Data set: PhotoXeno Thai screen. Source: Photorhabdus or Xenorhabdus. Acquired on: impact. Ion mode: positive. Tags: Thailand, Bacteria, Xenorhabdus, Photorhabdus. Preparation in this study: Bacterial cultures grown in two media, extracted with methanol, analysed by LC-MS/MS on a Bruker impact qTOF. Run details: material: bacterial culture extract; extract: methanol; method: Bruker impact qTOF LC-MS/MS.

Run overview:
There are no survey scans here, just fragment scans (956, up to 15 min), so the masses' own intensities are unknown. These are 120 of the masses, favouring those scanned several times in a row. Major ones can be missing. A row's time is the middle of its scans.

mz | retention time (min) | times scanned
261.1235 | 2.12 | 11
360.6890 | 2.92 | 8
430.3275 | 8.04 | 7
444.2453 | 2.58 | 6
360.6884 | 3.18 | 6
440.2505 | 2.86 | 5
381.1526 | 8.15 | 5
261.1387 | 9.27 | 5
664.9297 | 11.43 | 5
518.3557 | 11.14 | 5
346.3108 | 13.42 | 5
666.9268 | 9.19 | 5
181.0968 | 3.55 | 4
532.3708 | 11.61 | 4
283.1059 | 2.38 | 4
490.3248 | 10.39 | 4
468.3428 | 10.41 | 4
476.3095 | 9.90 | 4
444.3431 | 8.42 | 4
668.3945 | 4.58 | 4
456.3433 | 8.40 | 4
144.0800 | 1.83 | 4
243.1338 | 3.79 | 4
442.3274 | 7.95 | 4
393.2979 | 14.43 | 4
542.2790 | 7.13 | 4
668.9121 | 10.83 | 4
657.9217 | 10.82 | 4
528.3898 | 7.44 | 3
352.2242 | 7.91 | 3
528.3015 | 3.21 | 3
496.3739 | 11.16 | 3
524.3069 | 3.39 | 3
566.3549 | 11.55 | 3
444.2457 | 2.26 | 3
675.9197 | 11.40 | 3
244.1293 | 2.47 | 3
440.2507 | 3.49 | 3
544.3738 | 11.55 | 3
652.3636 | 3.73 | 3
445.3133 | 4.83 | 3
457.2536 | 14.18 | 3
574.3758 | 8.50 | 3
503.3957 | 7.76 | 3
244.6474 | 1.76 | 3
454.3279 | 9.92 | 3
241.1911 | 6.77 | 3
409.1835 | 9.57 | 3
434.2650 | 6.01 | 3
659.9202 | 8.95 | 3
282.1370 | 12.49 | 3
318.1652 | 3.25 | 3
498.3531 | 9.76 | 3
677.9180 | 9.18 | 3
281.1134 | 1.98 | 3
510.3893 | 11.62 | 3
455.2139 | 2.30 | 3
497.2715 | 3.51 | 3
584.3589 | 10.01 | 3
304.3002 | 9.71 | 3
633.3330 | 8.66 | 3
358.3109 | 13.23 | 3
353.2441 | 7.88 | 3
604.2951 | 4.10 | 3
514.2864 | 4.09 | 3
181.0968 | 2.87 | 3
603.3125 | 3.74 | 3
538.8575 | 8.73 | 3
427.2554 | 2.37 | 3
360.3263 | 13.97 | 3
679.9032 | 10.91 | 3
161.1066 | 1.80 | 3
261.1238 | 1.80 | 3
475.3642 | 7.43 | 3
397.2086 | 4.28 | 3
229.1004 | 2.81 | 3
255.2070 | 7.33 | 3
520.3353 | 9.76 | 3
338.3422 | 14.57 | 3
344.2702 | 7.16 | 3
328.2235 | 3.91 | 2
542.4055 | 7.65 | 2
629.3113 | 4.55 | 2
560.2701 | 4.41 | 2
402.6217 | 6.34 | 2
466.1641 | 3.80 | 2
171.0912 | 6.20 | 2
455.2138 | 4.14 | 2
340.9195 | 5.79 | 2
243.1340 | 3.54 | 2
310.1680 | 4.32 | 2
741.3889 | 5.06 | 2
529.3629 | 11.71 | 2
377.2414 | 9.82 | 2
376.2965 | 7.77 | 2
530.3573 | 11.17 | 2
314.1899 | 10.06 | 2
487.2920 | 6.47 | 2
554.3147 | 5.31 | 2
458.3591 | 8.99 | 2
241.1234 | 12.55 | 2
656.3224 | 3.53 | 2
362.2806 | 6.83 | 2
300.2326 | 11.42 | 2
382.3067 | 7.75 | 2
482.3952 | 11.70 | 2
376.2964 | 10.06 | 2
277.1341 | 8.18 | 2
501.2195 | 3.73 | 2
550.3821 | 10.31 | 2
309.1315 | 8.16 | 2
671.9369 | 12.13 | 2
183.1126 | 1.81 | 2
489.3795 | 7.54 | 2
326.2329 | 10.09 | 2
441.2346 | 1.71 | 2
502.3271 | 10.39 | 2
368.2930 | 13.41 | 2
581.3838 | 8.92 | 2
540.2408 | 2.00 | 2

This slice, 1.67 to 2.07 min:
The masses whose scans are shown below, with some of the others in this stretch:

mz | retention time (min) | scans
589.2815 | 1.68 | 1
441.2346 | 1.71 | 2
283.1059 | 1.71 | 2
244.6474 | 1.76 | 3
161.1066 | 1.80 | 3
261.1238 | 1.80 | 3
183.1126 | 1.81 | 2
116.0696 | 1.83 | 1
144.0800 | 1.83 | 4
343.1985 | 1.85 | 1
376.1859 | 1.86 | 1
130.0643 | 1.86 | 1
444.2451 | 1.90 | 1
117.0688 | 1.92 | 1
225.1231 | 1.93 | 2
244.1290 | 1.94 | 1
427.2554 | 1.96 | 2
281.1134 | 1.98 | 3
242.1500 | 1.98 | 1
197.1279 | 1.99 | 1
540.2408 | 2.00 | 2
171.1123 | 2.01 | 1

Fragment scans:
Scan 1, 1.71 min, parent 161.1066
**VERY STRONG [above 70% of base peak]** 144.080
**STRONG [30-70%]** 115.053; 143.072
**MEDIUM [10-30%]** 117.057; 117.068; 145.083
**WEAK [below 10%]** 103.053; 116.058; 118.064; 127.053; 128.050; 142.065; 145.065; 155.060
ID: Likely Tryptamine, NCCc1c[nH]c2ccccc12 (C10H12N2, [M+H]+). (p = 0.83). Likely class: Indoles and derivatives.
Fragment ions: 115.053 C9H7+ (CH6N2 lost) | 117.057 C8H7N+• | 117.068 C9H9+ (CH4N2 lost) | 143.072 C10H9N+• | 144.080 C10H10N+ (NH3 lost)
Candidates for C10H12N2 [M+H]+, with the chance of each: Tryptamine, NCCc1c[nH]c2ccccc12, p=0.83 | none of these, p=0.17

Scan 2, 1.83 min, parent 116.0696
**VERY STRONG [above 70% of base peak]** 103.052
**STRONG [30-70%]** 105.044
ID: Best ion formula, uncertain: C5H10NO2+. Possibly formed in the source.

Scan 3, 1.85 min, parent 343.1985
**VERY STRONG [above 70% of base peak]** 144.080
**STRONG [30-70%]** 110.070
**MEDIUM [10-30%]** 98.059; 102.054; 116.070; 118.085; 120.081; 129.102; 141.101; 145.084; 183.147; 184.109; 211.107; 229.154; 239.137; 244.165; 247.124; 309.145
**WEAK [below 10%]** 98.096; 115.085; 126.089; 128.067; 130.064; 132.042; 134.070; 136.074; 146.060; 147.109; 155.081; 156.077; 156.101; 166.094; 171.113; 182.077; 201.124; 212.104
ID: Fragments with one fitting formula: 144.080 C10H10N+, 130.064 C9H8N+, 120.081 C8H10N+, 118.085 C5H12NO2+, 116.070 C5H10NO2+, 115.085 C5H11N2O+, 102.054 C4H8NO2+, 98.096 C6H12N+.

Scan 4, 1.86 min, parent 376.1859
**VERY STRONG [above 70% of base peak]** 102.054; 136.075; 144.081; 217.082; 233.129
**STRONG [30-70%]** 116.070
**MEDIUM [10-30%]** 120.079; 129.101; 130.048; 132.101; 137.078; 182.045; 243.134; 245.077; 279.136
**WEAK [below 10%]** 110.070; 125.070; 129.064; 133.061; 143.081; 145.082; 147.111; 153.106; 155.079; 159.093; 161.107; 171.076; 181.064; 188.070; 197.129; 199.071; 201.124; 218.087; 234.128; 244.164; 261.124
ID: Likely formula C19H25N3O5 ([M+H]+, ion C19H26N3O5+). A better scan would help confirm this. (p = 0.86).
Fragment ions: 102.054 C4H8NO2+ | 110.070 C5H8N3+ | 116.070 C5H10NO2+ | 120.079 C8H10N+ | 125.070 C6H9N2O+ | 129.064 C5H9N2O2+ | 130.048 C5H8NO3+ | 132.101 C6H14NO2+ | 136.075 C8H10NO+ | 143.081 C6H11N2O2+ | 144.081 C10H10N+ | 147.111 C6H15N2O2+ | 161.107 C10H13N2+ | 171.076 C7H11N2O3+ | 181.064 C13H9O+ | 182.045 C11H6N2O+• | 188.070 C11H10NO2+ | 199.071 C8H11N2O4+ | 217.082 C11H11N3O2+• | 233.129 C13H17N2O2+ | 243.134 C14H17N3O+• | 244.164 C11H22N3O3+ | 245.077 C12H11N3O3+• | 279.136 C17H17N3O+•
Candidates for C19H25N3O5 [M+H]+, with the chance of each: Pro-Tyr-Pro, O=C(NC(Cc1ccc(O)cc1)C(=O)N1CCCC1C(=O)O)C1CCCN1, p=0.35 | Tyr-Pro-Pro, NC(Cc1ccc(O)cc1)C(=O)N1CCCC1C(=O)N1CCCC1C(=O)O, p=0.03 | none of these, p=0.62

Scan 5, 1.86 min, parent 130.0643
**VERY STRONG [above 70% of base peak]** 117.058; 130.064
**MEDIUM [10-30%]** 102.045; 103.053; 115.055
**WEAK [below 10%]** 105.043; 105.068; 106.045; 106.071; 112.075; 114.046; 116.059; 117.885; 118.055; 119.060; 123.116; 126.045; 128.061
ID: Best ion formula, uncertain: C9H8N+. Possibly formed in the source. (p = 0.79).
Fragment ions: 102.045 C8H6+• | 103.053 C8H7+ (HCN lost) | 117.058 C8H7N+•

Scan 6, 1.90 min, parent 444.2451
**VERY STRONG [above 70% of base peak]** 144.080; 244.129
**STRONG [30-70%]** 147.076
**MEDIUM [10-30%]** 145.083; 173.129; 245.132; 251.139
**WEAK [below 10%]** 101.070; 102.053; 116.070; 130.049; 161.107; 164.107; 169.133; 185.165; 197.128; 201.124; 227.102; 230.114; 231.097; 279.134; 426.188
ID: Likely formula C19H33N5O7 ([M+H]+, ion C19H34N5O7+). A better scan would help confirm this. (p = 0.87).
Fragment ions: 116.070 C5H10NO2+ | 130.049 C5H8NO3+ | 144.080 C10H10N+ | 147.076 C5H11N2O3+ | 161.107 C10H13N2+ | 169.133 C9H17N2O+ | 197.128 C10H17N2O2+ | 227.102 C10H15N2O4+ | 231.097 C9H15N2O5+ | 251.139 C13H19N2O3+

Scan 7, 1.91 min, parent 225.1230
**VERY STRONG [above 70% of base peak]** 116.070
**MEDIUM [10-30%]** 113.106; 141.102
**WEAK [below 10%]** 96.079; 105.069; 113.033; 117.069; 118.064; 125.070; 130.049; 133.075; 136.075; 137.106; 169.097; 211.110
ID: Likely formula C11H16N2O3 ([M+H]+, ion C11H17N2O3+). (p = 0.74).
Fragment ions: 105.069 C8H9+ | 113.033 C4H5N2O2+ | 113.106 C6H13N2+ | 116.070 C5H10NO2+ | 136.075 C8H10NO+ (C3H7NO2 lost) | 141.102 C7H13N2O+ (C4H4O2 lost)

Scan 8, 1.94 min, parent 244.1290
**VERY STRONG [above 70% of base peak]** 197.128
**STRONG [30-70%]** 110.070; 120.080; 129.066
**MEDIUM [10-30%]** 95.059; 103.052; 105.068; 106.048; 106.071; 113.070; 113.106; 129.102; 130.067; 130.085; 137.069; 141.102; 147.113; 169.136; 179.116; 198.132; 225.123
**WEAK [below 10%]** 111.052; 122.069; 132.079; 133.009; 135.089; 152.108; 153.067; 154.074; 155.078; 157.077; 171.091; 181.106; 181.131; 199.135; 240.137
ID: Best ion formula, uncertain: C10H18N3O4+. (p = 0.63).
Fragment ions: 95.059 C5H7N2+ | 105.068 C8H9+ | 110.070 C5H8N3+ | 113.070 C5H9N2O+ | 113.106 C6H13N2+ | 120.080 C8H10N+ | 122.069 C6H8N3+ | 129.066 C5H9N2O2+ | 130.085 C6H12NO2+ | 132.079 C9H10N+ | 137.069 C7H9N2O+ | 141.102 C7H13N2O+ | 147.113 C6H15N2O2+ (C4H3NO2 lost)

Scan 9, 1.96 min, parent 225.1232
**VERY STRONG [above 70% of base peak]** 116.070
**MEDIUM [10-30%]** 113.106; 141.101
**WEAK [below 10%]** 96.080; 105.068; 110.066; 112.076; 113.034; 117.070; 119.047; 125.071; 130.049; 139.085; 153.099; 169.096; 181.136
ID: Likely formula C11H16N2O3 ([M+H]+, ion C11H17N2O3+). (p = 0.75).
Fragment ions: 96.080 C6H10N+ | 105.068 C8H9+ | 113.034 C4H5N2O2+ | 113.106 C6H13N2+ | 116.070 C5H10NO2+ | 117.070 C9H9+ | 130.049 C5H8NO3+ (C6H9N lost) | 141.101 C7H13N2O+ (C4H4O2 lost)

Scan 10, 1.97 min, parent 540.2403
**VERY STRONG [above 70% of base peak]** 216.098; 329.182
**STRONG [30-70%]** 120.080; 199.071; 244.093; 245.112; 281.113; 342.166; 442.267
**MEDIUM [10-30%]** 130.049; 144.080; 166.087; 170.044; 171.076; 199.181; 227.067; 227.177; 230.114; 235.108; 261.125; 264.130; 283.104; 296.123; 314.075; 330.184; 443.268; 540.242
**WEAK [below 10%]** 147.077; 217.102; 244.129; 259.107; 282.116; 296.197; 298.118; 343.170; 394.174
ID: Likely formula C20H38N5O10P ([M+H]+, ion C20H39N5O10P+). A better scan would help confirm this. (p = 0.70).
Fragment ions: 120.080 C8H10N+ | 130.049 C5H8NO3+ | 144.080 C10H10N+ | 227.177 C17H23+ | 298.118 C14H21NO4P+ | 540.242 precursor

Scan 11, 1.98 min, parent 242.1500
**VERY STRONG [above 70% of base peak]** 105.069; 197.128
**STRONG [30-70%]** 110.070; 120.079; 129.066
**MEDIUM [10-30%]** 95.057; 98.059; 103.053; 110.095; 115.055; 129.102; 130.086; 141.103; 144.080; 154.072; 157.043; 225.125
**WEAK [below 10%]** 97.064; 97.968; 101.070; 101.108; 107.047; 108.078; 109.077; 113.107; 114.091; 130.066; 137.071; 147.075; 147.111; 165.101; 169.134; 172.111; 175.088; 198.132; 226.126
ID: Comes out with scan 7, and the two masses fit one molecule, C11H16N2O3, as [M+H]+ there and [M+NH4]+ here. The ion is then C11H20N3O3+.
Fragment ions: 97.064 C6H9O+ | 98.059 C5H8NO+ | 101.070 C4H9N2O+ | 101.108 C5H13N2+ | 103.053 C8H7+ | 105.069 C8H9+ | 110.070 C5H8N3+ | 110.095 C7H12N+ | 113.107 C6H13N2+ | 114.091 C6H12NO+ | 115.055 C9H7+ | 120.079 C8H10N+ | 129.066 C5H9N2O2+ | 130.086 C6H12NO2+ | 144.080 C10H10N+ | 147.075 C5H11N2O3+ (C6H9N lost) | 147.111 C6H15N2O2+ (C5H5NO lost) | 154.072 C7H10N2O2+• | 165.101 C9H13N2O+ (C2H7NO2 lost) | 169.134 C9H17N2O+ (C2H3NO2 lost) | 197.128 C10H17N2O2+ (CH3NO lost)

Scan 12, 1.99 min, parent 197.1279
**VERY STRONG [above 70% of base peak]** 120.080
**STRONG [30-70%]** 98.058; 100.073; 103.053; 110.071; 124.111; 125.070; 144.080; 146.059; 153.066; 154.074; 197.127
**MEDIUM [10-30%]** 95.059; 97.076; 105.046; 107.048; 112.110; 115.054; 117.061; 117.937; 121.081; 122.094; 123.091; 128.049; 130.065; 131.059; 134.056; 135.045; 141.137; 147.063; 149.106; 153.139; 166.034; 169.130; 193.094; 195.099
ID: Best ion formula, uncertain: C10H17N2O2+.

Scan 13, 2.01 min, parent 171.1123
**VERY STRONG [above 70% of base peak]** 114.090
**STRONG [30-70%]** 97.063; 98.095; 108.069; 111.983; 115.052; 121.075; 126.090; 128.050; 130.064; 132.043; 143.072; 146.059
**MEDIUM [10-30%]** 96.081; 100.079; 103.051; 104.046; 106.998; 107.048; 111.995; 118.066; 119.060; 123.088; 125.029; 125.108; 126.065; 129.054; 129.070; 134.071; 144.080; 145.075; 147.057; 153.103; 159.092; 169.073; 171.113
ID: Likely formula C8H14N2O2 ([M+H]+, ion C8H15N2O2+). Some main peaks are unassigned, so the spectrum may be mixed.

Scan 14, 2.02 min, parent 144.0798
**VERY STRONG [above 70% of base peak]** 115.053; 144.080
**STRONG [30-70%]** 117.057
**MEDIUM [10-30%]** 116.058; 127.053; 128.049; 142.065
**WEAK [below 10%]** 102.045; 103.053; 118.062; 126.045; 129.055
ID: This mass peaks at the same time as that of scan 1, and the two masses fit one molecule, C10H12N2, as [M+H]+ there and [M+H-NH3]+ here. The ion is then C10H10N+.
Fragment ions: 103.053 C8H7+ (C2H3N lost) | 115.053 C9H7+ (CH3N lost) | 117.057 C8H7N+• | 127.053 C10H7+ (NH3 lost) | 128.049 C9H6N+ (CH4 lost) | 144.080 precursor

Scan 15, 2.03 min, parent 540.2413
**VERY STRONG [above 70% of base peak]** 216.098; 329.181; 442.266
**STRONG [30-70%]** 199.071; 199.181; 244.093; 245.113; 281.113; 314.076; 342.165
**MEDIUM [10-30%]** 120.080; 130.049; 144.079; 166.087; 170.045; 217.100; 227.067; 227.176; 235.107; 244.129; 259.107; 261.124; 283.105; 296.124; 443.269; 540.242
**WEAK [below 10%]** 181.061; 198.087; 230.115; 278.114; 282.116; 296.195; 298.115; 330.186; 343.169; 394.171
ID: Best ion formula, uncertain: C20H39N5O10P+. A better scan would help confirm this. (p = 0.59).
Fragment ions: 120.080 C8H10N+ | 130.049 C5H8NO3+ | 144.079 C10H10N+ | 298.115 C9H21N3O6P+ | 442.266 C20H36N5O6+ (H3PO4 lost) | 540.242 precursor

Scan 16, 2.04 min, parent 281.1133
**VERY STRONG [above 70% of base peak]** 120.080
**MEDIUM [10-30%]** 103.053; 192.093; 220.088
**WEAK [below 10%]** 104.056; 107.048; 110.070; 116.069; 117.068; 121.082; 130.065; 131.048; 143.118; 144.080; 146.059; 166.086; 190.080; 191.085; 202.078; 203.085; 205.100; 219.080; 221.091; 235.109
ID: Likely formula C13H16N2O5 ([M+H]+, ion C13H17N2O5+). (p = 0.99).
Fragment ions: 103.053 C8H7+ | 116.069 C5H10NO2+ | 120.080 C8H10N+ | 166.086 C9H12NO2+

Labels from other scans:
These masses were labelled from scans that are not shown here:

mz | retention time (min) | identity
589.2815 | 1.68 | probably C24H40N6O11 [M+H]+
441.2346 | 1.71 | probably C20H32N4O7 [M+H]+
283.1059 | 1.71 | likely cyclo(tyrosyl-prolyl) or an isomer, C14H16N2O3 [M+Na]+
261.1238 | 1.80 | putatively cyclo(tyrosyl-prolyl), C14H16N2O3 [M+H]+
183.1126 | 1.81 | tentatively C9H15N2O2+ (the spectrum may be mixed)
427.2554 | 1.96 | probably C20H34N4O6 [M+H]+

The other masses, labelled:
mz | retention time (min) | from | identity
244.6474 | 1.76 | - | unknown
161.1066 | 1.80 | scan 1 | likely Tryptamine, C10H12N2 [M+H]+
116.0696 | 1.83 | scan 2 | tentatively C5H10NO2+
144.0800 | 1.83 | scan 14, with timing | probably [M+H-NH3]+ of the molecule that gives 161.1066 (likely Tryptamine)
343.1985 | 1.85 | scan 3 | unknown
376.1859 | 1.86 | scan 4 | probably C19H25N3O5 [M+H]+
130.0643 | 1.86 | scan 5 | tentatively C9H8N+
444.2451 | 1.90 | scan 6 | probably C19H33N5O7 [M+H]+
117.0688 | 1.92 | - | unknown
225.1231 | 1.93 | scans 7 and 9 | probably C11H16N2O3 [M+H]+
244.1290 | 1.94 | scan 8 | tentatively C10H18N3O4+
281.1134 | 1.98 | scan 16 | probably C13H16N2O5 [M+H]+
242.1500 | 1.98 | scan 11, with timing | probably [M+NH4]+ of the molecule that gives 225.1231 (C11H16N2O3)
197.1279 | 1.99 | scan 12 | tentatively C10H17N2O2+
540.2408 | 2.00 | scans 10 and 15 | probably C20H38N5O10P [M+H]+
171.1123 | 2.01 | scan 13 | probably C8H14N2O2 [M+H]+ (the spectrum may be mixed)

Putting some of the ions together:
- At 1.80 min, 2 masses probably come from one molecule, likely Tryptamine (C10H12N2): 161.1066 [M+H]+ and 144.0800 [M+H-NH3]+.
- At 1.93 min, 2 masses probably come from one molecule, C11H16N2O3: 225.1231 [M+H]+ and 242.1500 [M+NH4]+.